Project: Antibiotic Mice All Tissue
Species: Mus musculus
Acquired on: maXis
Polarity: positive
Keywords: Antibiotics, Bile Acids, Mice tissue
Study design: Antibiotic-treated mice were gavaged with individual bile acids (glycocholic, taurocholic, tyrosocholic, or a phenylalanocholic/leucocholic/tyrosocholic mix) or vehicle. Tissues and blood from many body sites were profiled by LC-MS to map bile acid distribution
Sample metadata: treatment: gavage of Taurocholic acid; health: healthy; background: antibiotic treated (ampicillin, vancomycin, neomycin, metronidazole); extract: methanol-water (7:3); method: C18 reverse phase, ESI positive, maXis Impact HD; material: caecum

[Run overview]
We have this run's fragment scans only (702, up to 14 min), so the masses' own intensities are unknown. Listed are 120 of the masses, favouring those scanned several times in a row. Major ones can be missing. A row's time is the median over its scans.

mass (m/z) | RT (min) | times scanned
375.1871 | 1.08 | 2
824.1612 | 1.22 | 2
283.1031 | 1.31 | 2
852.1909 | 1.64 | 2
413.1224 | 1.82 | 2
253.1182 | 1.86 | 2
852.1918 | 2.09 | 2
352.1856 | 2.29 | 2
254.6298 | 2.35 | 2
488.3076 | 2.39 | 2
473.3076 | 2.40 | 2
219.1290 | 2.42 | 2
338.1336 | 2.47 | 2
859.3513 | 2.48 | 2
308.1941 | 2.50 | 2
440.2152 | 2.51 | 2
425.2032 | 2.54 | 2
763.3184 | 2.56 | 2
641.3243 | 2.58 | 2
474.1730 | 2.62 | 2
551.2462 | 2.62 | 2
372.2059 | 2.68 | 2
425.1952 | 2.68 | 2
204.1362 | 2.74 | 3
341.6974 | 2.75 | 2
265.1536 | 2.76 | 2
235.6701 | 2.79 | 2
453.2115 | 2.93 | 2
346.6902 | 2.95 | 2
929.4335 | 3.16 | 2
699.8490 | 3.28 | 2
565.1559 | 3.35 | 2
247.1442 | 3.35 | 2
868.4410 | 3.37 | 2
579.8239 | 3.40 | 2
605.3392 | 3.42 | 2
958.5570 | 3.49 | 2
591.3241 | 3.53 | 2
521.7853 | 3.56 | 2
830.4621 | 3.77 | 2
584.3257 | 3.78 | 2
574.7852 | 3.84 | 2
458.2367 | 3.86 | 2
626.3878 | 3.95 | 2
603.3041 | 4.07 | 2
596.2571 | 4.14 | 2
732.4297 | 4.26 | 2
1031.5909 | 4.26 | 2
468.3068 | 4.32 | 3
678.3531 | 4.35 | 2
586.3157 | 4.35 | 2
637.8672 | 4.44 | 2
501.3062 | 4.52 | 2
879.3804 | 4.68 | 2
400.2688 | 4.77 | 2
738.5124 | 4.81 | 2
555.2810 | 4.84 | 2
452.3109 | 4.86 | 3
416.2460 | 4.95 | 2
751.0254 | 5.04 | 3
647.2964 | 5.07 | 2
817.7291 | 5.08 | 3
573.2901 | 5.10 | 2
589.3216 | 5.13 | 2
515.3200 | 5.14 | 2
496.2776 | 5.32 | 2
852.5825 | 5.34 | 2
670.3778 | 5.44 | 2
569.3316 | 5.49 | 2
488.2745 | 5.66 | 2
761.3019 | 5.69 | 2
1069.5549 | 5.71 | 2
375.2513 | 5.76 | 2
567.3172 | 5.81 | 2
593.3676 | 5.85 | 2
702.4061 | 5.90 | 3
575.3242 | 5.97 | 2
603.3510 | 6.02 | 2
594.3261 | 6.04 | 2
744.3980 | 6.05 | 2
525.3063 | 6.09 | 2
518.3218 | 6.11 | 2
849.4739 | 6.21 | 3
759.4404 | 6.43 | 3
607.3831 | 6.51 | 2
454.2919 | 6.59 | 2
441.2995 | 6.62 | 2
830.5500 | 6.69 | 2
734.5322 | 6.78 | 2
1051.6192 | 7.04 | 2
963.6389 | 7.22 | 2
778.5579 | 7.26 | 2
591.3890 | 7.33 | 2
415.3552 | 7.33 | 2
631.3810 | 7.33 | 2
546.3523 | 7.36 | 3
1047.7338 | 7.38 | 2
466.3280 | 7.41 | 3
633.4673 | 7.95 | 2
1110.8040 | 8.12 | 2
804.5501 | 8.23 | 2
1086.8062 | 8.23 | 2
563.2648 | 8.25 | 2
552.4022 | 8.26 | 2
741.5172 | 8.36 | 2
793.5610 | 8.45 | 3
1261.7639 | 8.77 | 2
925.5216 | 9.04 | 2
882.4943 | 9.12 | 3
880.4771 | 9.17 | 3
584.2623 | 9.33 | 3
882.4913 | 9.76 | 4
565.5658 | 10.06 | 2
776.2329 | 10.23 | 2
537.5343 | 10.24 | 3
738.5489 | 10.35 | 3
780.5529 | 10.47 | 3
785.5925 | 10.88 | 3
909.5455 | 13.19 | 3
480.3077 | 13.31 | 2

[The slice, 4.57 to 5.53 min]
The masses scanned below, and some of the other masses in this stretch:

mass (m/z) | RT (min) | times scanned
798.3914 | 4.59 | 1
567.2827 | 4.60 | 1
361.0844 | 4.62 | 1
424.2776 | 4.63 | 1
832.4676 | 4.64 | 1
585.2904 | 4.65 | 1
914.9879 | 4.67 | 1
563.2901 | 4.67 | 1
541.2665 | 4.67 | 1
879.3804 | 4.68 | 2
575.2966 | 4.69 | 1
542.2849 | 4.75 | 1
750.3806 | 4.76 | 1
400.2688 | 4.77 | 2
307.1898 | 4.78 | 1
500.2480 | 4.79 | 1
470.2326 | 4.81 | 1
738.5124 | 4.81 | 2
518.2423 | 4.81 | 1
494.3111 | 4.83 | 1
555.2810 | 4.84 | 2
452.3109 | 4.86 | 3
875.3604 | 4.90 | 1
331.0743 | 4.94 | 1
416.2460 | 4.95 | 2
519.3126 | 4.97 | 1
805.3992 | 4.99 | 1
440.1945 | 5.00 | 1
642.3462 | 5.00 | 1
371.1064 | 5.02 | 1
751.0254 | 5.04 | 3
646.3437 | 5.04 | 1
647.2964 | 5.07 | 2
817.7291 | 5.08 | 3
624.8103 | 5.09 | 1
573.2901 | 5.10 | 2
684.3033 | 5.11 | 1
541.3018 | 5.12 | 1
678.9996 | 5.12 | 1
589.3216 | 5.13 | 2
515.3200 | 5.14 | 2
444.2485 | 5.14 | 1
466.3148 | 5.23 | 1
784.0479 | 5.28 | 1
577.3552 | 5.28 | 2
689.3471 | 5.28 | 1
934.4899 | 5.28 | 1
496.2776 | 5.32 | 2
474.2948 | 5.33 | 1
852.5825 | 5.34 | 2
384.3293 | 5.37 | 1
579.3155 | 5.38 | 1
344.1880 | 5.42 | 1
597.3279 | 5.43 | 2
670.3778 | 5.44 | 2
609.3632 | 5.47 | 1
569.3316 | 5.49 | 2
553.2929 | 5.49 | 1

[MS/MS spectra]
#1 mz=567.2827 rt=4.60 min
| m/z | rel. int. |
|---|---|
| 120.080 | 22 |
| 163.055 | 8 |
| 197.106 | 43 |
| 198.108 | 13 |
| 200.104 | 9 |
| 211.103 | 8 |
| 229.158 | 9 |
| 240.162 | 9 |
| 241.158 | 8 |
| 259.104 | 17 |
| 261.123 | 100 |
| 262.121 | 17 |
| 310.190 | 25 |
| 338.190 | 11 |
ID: Unknown.

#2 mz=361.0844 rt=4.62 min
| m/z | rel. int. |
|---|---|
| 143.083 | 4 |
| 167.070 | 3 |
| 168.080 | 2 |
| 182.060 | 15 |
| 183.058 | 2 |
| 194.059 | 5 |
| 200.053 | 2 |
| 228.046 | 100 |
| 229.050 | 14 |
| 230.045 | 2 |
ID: Ion C17H17N2O5S+, likely [M+H]+ of C17H16N2O5S; structure open. Confidence 0.77.
Annotated peaks:
228.046 = C13H10NOS+
194.059 = C13H8NO+
182.060 = C12H8NO+

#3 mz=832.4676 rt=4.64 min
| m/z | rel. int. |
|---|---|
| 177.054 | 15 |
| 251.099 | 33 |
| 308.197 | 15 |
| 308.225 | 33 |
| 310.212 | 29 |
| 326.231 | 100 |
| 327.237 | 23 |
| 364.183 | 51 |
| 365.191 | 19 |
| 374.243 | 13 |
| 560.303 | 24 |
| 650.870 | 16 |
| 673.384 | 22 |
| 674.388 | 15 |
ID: No annotation.

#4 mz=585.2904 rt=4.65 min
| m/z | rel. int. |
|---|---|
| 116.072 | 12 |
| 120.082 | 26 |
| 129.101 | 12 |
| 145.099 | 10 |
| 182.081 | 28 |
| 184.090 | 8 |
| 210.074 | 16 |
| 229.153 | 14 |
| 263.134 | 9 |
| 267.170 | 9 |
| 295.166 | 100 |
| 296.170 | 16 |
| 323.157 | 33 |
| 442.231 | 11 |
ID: Ion C30H41N4O8+, likely [M+H]+ of C30H40N4O8; structure open. A better scan would help confirm this. Confidence 0.71.
Annotated peaks:
442.231 = C24H32N3O5+
295.166 = C15H23N2O4+
267.170 = C14H23N2O3+
263.134 = C9H19N4O5+
229.153 = C11H21N2O3+
182.081 = C9H12NO3+
129.101 = C6H13N2O+

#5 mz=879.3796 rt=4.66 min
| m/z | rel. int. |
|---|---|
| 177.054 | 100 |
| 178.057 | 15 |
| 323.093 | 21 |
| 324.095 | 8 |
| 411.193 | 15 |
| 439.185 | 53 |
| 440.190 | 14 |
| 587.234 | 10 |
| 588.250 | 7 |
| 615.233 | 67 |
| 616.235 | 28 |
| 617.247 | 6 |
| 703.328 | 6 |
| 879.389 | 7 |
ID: Ion C48H55N4O12+, likely [M+H]+ of C48H54N4O12; structure open. Confidence 0.73.
Annotated peaks:
879.389 = C48H55N4O12+ (precursor)
177.054 = C10H9O3+

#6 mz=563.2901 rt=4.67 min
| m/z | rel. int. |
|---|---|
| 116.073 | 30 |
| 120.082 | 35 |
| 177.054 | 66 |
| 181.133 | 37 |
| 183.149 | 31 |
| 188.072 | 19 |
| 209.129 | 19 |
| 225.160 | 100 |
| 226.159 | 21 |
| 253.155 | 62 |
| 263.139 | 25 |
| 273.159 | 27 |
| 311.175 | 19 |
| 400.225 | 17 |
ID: No annotation.

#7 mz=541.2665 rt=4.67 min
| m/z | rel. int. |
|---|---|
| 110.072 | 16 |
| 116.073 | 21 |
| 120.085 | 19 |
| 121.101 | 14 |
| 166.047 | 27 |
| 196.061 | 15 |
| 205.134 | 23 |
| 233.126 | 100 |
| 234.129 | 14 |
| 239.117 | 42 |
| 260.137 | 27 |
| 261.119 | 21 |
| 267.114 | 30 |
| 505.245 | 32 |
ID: Mass differences fit 2 H2O to 505.245. Small ions: 121.101 C9H13+.

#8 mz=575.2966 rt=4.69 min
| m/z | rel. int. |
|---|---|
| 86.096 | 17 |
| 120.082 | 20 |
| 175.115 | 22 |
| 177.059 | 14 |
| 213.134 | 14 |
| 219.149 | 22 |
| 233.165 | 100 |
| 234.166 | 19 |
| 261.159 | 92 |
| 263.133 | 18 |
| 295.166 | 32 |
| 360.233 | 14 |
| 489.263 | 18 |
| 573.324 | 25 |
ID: Best ion formula, uncertain: C31H39N6O5+. Confidence 0.59.
Annotated peaks:
489.263 = C27H33N6O3+
360.233 = C25H30NO+
263.133 = C9H19N4O5+
261.159 = C15H21N2O2+
233.165 = C14H21N2O+
219.149 = C13H19N2O+
213.134 = C9H17N4O2+
86.096 = C5H12N+

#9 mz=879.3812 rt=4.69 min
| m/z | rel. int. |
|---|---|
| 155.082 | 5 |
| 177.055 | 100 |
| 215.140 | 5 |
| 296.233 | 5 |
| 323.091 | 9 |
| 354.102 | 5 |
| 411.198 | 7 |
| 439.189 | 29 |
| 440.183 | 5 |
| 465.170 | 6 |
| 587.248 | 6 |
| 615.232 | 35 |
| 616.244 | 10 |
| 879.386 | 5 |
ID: Best ion formula, uncertain: C48H55N4O12+. A better scan would help confirm this. Confidence 0.72.
Annotated peaks:
879.386 = C48H55N4O12+ (precursor)
296.233 = C16H30N3O2+
215.140 = C10H19N2O3+
177.055 = C10H9O3+
155.082 = C7H11N2O2+

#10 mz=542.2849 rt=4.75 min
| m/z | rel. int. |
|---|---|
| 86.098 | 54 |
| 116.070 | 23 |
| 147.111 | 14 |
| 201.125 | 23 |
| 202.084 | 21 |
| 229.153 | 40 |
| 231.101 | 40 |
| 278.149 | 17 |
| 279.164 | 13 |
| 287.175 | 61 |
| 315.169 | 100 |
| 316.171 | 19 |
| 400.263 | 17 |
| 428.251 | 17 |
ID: Small ions: 116.070 C5H10NO2+.

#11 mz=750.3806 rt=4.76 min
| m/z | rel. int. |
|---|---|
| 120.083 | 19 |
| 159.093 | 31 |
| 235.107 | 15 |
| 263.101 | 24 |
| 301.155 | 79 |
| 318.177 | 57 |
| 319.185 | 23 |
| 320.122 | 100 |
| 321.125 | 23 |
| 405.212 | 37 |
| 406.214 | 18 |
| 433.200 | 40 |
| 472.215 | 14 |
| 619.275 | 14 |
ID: Ion C38H52N7O9+, likely [M+H]+ of C38H51N7O9; structure open. Confidence 0.85. Likely class: Polypeptides.
Annotated peaks:
619.275 = C33H39N4O8+
320.122 = C15H18N3O5+
318.177 = C12H24N5O5+
301.155 = C17H21N2O3+
263.101 = C13H15N2O4+
235.107 = C12H15N2O3+

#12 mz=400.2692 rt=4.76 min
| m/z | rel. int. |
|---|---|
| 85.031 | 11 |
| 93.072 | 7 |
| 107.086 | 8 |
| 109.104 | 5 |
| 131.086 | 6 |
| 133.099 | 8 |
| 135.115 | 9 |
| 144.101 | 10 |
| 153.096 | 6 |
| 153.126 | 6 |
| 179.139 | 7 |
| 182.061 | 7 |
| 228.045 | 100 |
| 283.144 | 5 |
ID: Best ion formula, uncertain: C21H38NO6+. A better scan would help confirm this. Some main peaks are unassigned, so the spectrum may be mixed.

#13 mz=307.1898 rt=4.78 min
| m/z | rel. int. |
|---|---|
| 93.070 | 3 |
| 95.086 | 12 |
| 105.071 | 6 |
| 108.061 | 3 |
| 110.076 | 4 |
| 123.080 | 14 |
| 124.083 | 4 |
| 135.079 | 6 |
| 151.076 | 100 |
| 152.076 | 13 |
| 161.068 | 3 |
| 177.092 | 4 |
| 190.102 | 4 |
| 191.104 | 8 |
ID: Tentatively 5'-Carboxy-gamma-chromanol, Cc1c(O)cc2c(c1C)OC(C)(CCCC(C)C(=O)O)CC2 (C18H26O4, [M+H]+). Confidence 0.56.
Annotated peaks:
151.076 = C9H11O2+
135.079 = C9H11O+
123.080 = C8H11O+
105.071 = C8H9+
95.086 = C7H11+
Possible structures for C18H26O4 [M+H]+ (probability):
5'-Carboxy-gamma-chromanol, Cc1c(O)cc2c(c1C)OC(C)(CCCC(C)C(=O)O)CC2: 0.56
Cc1cc(O)c(C)c2c1OC(C)(CCCC(C)C(=O)O)CC2 (in silico): 0.03
something else: 0.41

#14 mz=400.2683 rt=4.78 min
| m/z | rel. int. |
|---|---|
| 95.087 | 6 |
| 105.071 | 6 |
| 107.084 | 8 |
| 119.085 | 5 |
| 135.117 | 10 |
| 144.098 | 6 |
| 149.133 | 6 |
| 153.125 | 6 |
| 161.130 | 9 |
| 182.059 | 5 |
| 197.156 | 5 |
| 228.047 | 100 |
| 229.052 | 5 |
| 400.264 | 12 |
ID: Best ion formula, uncertain: C21H38NO6+. A better scan would help confirm this. Some main peaks are unassigned, so the spectrum may be mixed.

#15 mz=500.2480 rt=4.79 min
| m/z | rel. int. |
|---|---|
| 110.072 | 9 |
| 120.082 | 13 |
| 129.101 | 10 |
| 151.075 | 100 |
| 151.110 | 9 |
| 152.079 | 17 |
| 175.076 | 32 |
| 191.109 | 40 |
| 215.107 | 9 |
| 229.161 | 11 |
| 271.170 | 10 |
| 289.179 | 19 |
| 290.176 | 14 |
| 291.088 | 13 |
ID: Best ion formula, uncertain: C24H38NO10+. Confidence 0.59.
Annotated peaks:
290.176 = C17H24NO3+
289.179 = C18H25O3+
271.170 = C18H23O2+
215.107 = C14H15O2+
175.076 = C11H11O2+
151.075 = C9H11O2+

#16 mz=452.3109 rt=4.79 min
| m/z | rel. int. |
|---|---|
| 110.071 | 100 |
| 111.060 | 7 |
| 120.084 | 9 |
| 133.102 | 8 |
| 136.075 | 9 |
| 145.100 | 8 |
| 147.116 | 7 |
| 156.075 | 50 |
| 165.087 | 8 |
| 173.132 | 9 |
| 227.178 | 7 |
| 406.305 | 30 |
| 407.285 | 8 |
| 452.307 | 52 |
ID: Ion C24H42N3O5+, likely [M+H]+ of C24H41N3O5; structure open. Confidence 0.75.
Annotated peaks:
452.307 = C24H42N3O5+ (precursor)
406.305 = C23H40N3O3+
227.178 = C17H23+
173.132 = C13H17+
165.087 = C5H13N2O4+
147.116 = C11H15+
145.100 = C11H13+
136.075 = C8H10NO+
133.102 = C10H13+
110.071 = C5H8N3+
Possible structures for C24H41N3O5 [M+H]+ (probability):
O=C(O)CCCCCCCCCCCCCCCCC(=O)NC(Cc1cnc[nH]1)C(=O)O (in silico): 0.20
something else: 0.80

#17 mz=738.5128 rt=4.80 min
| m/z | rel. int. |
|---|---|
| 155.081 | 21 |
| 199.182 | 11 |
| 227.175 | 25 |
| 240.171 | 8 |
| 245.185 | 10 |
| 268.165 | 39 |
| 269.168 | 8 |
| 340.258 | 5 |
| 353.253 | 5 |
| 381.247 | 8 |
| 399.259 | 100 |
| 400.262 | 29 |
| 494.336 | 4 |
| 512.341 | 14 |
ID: Ion C37H68N7O8+, likely [M+H]+ of C37H67N7O8; structure open. Confidence 0.86.
Annotated peaks:
494.336 = C25H44N5O5+
399.259 = C19H35N4O5+
340.258 = C18H34N3O3+
268.165 = C13H22N3O3+
245.185 = C12H25N2O3+
240.171 = C12H22N3O2+
227.175 = C12H23N2O2+
155.081 = C7H11N2O2+

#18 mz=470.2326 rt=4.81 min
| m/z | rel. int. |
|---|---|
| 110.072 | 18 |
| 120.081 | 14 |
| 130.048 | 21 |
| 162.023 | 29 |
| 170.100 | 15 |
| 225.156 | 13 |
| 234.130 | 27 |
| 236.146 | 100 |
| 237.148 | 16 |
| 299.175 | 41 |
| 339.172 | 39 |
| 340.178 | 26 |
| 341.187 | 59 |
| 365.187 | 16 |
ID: No confident match or formula.

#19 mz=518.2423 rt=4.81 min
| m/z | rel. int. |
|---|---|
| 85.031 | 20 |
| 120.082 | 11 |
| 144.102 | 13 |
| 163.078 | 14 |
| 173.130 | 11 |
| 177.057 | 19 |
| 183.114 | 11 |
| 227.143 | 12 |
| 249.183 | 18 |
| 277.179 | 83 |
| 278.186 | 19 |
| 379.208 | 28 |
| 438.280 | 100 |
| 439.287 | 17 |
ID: Ion C24H40NO9S+, likely [M+H]+ of C24H39NO9S; structure open. A better scan would help confirm this. Confidence 0.76.
Annotated peaks:
379.208 = C21H31O6+
278.186 = C17H26O3+•
277.179 = C17H25O3+
249.183 = C16H25O2+
227.143 = C16H19O+
177.057 = C7H13O3S+
163.078 = C7H15O2S+
144.102 = C7H14NO2+
Possible structures for C24H39NO9S [M+H]+ (probability):
C[N+](C)(C)CC(CC(=O)[O-])OC(=O)CCCCCCCCCCc1cc(O)cc(OS(=O)(=O)O)c1 (in silico): 0.16
something else: 0.84

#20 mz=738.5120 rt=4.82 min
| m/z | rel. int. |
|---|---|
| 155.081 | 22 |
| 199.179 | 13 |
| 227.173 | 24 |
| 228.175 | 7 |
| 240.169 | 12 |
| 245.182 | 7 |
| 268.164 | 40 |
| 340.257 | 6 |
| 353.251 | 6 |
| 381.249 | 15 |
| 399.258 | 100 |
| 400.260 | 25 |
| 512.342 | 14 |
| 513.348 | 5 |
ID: Ion C37H68N7O8+, likely [M+H]+ of C37H67N7O8; structure open. Confidence 0.86.
Annotated peaks:
268.164 = C13H22N3O3+
240.169 = C12H22N3O2+
199.179 = C11H23N2O+
155.081 = C7H11N2O2+

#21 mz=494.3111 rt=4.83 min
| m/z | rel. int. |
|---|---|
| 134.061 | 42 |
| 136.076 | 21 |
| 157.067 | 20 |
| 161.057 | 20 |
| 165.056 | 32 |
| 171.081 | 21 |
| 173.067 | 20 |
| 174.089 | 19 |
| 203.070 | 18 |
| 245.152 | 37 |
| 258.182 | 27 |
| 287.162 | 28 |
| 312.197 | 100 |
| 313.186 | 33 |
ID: Best ion formula, uncertain: C27H44NO7+. This spectrum alone may not be enough to confirm it.

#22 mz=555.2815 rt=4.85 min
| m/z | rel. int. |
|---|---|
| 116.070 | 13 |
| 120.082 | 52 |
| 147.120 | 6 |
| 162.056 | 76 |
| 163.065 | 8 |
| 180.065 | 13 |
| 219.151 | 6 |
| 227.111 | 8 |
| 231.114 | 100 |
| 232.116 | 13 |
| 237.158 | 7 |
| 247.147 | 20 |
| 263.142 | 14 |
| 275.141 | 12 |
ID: Ion C29H39N4O7+, likely [M+H]+ of C29H38N4O7; structure open. Confidence 0.83.
Annotated peaks:
263.142 = C19H19O+
247.147 = C19H19+
237.158 = C13H21N2O2+
231.114 = C13H15N2O2+
227.111 = C8H19O7+
180.065 = C9H10NO3+
116.070 = C5H10NO2+
Possible structures for C29H38N4O7 [M+H]+ (probability):
CC(C)CC(N)C(=O)NC(C(=O)NC(Cc1ccccc1)C(=O)N1CCCC1C(=O)O)C(O)c1ccc(O)cc1 (in silico): 0.14
CC(C)CC(NC(=O)C(N)C(O)c1ccc(O)cc1)C(=O)NC(Cc1ccccc1)C(=O)N1CCCC1C(=O)O (in silico): 0.03
something else: 0.83

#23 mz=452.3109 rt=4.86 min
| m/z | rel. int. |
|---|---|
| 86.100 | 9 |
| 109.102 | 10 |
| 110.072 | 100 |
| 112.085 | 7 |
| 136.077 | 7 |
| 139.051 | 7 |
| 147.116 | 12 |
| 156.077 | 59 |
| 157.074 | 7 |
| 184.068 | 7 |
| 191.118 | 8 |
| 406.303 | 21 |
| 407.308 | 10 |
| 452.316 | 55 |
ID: Small ions: 109.102 C8H13+. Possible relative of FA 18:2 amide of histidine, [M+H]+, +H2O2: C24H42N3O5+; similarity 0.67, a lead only.

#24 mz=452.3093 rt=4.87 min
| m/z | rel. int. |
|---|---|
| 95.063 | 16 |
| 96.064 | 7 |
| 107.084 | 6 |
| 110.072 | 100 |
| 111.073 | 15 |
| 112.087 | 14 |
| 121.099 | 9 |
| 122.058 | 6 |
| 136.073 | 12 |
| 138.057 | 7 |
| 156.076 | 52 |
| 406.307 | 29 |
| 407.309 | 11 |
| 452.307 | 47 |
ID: Ion C24H42N3O5+, likely [M+H]+ of C24H41N3O5; structure open. A better scan would help confirm this. Confidence 0.80.
Annotated peaks:
452.307 = C24H42N3O5+ (precursor)
406.307 = C23H40N3O3+
156.076 = C6H10N3O2+
112.087 = C5H10N3+
110.072 = C5H8N3+
Possible structures for C24H41N3O5 [M+H]+ (probability):
O=C(O)CCCCCCCCCCCCCCCCC(=O)NC(Cc1cnc[nH]1)C(=O)O (in silico): 0.10
something else: 0.90

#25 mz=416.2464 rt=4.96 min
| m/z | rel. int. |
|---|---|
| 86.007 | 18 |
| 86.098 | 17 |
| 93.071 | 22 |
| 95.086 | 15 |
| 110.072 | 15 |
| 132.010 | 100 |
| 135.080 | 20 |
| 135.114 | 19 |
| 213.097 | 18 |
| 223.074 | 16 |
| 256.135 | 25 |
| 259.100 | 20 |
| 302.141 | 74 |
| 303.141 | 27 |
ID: Best ion formula, uncertain: C21H38NO5S+. Confidence 0.57.
Annotated peaks:
303.141 = C18H23O2S+
302.141 = C14H24NO4S+
259.100 = C12H19O4S+
256.135 = C13H22NO2S+
135.080 = C9H11O+
132.010 = C4H6NO2S+
95.086 = C7H11+
86.007 = C3H4NS+

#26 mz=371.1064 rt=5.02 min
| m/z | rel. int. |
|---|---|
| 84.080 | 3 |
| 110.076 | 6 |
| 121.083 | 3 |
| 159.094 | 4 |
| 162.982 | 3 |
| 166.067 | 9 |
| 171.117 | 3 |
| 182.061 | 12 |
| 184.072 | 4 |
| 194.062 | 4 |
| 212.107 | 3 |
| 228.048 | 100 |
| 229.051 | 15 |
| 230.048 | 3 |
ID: Candidate ion formulas, none certain: C19H19N2O4S+ 0.14.

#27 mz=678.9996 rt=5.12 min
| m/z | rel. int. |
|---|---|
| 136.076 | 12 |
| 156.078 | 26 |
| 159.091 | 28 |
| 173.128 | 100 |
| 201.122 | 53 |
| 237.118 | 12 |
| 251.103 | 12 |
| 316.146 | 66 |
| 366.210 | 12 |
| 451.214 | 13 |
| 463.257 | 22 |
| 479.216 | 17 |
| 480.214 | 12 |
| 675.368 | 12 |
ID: Small ions: 136.076 C8H10NO+.

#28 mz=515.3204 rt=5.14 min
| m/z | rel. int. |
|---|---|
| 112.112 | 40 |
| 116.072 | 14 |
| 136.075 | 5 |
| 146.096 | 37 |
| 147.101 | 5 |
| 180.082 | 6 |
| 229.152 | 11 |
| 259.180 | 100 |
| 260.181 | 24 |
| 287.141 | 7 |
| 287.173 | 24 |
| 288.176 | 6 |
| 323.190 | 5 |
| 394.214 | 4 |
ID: Ion C28H43N4O5+, likely [M+H]+ of C28H42N4O5; structure open. Confidence 0.82.
Annotated peaks:
287.173 = C17H23N2O2+
287.141 = C16H19N2O3+
259.180 = C16H23N2O+
146.096 = C10H12N+
136.075 = C8H10NO+
112.112 = C7H14N+

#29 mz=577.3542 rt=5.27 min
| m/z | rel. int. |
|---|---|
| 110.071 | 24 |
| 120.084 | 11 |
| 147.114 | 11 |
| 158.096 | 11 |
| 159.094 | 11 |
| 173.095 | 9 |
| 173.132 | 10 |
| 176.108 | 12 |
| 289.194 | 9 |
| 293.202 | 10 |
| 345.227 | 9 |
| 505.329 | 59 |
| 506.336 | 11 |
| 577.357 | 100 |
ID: Small ions: 173.132 C13H17+, 158.096 C11H12N+.

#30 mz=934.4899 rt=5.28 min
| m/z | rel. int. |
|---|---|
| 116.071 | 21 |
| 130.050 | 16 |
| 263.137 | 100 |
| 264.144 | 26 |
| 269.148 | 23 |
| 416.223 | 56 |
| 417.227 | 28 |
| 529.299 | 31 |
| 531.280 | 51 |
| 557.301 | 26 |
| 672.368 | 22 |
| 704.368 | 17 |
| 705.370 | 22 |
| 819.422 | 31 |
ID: Small ions: 130.050 C5H8NO3+, 116.071 C5H10NO2+.

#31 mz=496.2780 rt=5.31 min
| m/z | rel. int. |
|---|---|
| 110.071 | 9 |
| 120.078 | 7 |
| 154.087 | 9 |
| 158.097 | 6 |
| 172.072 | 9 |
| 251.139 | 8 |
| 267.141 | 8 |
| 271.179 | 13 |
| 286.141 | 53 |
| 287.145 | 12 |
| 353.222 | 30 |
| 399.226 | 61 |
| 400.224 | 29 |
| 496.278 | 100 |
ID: Best ion formula, uncertain: C26H39N3NaO5+. This ion alone may not settle the call. Confidence 0.68.
Annotated peaks:
496.278 = C26H39N3NaO5+ (precursor)
158.097 = C11H12N+
110.071 = C5H8N3+

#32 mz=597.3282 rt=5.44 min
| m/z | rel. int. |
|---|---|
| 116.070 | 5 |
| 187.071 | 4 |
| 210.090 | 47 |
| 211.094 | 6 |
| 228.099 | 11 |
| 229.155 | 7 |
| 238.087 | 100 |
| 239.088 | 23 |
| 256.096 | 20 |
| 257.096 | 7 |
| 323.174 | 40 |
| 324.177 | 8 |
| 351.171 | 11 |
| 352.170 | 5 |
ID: Best ion formula, uncertain: C32H45N4O7+. This ion alone may not settle the call. Confidence 0.71.
Annotated peaks:
351.171 = C21H23N2O3+
323.174 = C20H23N2O2+
257.096 = C19H13O+
256.096 = C15H14NO3+
238.087 = C15H12NO2+
229.155 = C11H21N2O3+
187.071 = C7H11N2O4+
116.070 = C5H10NO2+

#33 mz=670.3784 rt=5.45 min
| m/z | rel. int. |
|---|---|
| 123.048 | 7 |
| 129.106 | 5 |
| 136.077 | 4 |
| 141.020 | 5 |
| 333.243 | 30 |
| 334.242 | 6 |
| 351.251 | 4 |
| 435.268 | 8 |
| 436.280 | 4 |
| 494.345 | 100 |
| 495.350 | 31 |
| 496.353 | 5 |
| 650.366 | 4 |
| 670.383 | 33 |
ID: Ion C34H56NO12+, likely [M+H]+ of C34H55NO12; structure open. Confidence 0.86.
Annotated peaks:
670.383 = C34H56NO12+ (precursor)
494.345 = C28H48NO6+
333.243 = C21H33O3+
Possible structures for C34H55NO12 [M+H]+ (probability):
C[N+](C)(C)CC(CC(=O)[O-])OC(=O)CCCCCCCCCCCCCCc1cc(O)cc(OC2OC(C(=O)O)C(O)C(O)C2O)c1 (in silico): 0.22
something else: 0.78

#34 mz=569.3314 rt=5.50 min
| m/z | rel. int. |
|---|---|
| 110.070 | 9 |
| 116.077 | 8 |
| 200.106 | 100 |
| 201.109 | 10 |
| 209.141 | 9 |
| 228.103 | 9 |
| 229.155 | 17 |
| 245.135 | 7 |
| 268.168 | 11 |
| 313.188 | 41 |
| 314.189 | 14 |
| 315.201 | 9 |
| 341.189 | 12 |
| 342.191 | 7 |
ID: Unassigned.

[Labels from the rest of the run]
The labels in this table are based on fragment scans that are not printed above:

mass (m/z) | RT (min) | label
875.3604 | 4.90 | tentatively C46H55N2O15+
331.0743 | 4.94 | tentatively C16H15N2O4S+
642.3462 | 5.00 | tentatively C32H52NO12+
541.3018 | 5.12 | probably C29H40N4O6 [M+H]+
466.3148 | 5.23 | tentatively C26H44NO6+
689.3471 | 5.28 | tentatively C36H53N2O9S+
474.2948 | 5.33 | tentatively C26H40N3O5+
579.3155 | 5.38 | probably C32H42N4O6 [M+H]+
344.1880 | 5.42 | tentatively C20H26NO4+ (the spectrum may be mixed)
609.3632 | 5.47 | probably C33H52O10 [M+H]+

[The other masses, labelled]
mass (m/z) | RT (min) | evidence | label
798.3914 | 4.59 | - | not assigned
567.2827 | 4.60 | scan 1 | not assigned
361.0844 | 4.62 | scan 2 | probably C17H16N2O5S [M+H]+
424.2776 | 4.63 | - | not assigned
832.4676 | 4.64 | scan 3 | not assigned
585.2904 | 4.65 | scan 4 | probably C30H40N4O8 [M+H]+
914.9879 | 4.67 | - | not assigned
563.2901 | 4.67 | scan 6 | not assigned
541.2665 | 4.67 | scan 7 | not assigned
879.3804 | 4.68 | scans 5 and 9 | probably C48H54N4O12 [M+H]+
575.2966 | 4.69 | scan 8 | tentatively C31H39N6O5+
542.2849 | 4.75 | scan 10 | not assigned
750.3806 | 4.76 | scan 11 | probably C38H51N7O9 [M+H]+
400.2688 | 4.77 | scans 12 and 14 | tentatively C21H38NO6+ (the spectrum may be mixed)
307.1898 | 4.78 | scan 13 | tentatively 5'-Carboxy-gamma-chromanol, C18H26O4 [M+H]+
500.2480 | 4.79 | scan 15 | tentatively C24H38NO10+
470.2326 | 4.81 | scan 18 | not assigned
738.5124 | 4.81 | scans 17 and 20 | probably C37H67N7O8 [M+H]+
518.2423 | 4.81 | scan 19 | probably C24H39NO9S [M+H]+
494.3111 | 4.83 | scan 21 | tentatively C27H44NO7+
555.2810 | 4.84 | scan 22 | probably C29H38N4O7 [M+H]+
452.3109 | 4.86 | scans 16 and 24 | probably C24H41N3O5 [M+H]+
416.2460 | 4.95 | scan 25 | tentatively C21H38NO5S+
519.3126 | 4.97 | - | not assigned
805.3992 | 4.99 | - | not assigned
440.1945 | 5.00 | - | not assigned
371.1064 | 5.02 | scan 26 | not assigned
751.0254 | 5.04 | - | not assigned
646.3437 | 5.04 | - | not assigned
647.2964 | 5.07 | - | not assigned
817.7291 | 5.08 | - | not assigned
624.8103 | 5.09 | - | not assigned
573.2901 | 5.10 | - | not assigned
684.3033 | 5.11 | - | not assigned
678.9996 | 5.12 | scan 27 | not assigned
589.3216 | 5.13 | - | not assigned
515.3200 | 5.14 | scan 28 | probably C28H42N4O5 [M+H]+
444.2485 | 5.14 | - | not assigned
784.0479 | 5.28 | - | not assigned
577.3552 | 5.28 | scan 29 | not assigned
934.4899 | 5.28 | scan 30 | not assigned
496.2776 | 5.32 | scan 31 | tentatively C26H39N3NaO5+
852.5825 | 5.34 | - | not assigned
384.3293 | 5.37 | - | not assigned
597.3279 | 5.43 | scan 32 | tentatively C32H45N4O7+
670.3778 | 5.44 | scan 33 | probably C34H55NO12 [M+H]+
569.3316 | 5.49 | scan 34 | not assigned
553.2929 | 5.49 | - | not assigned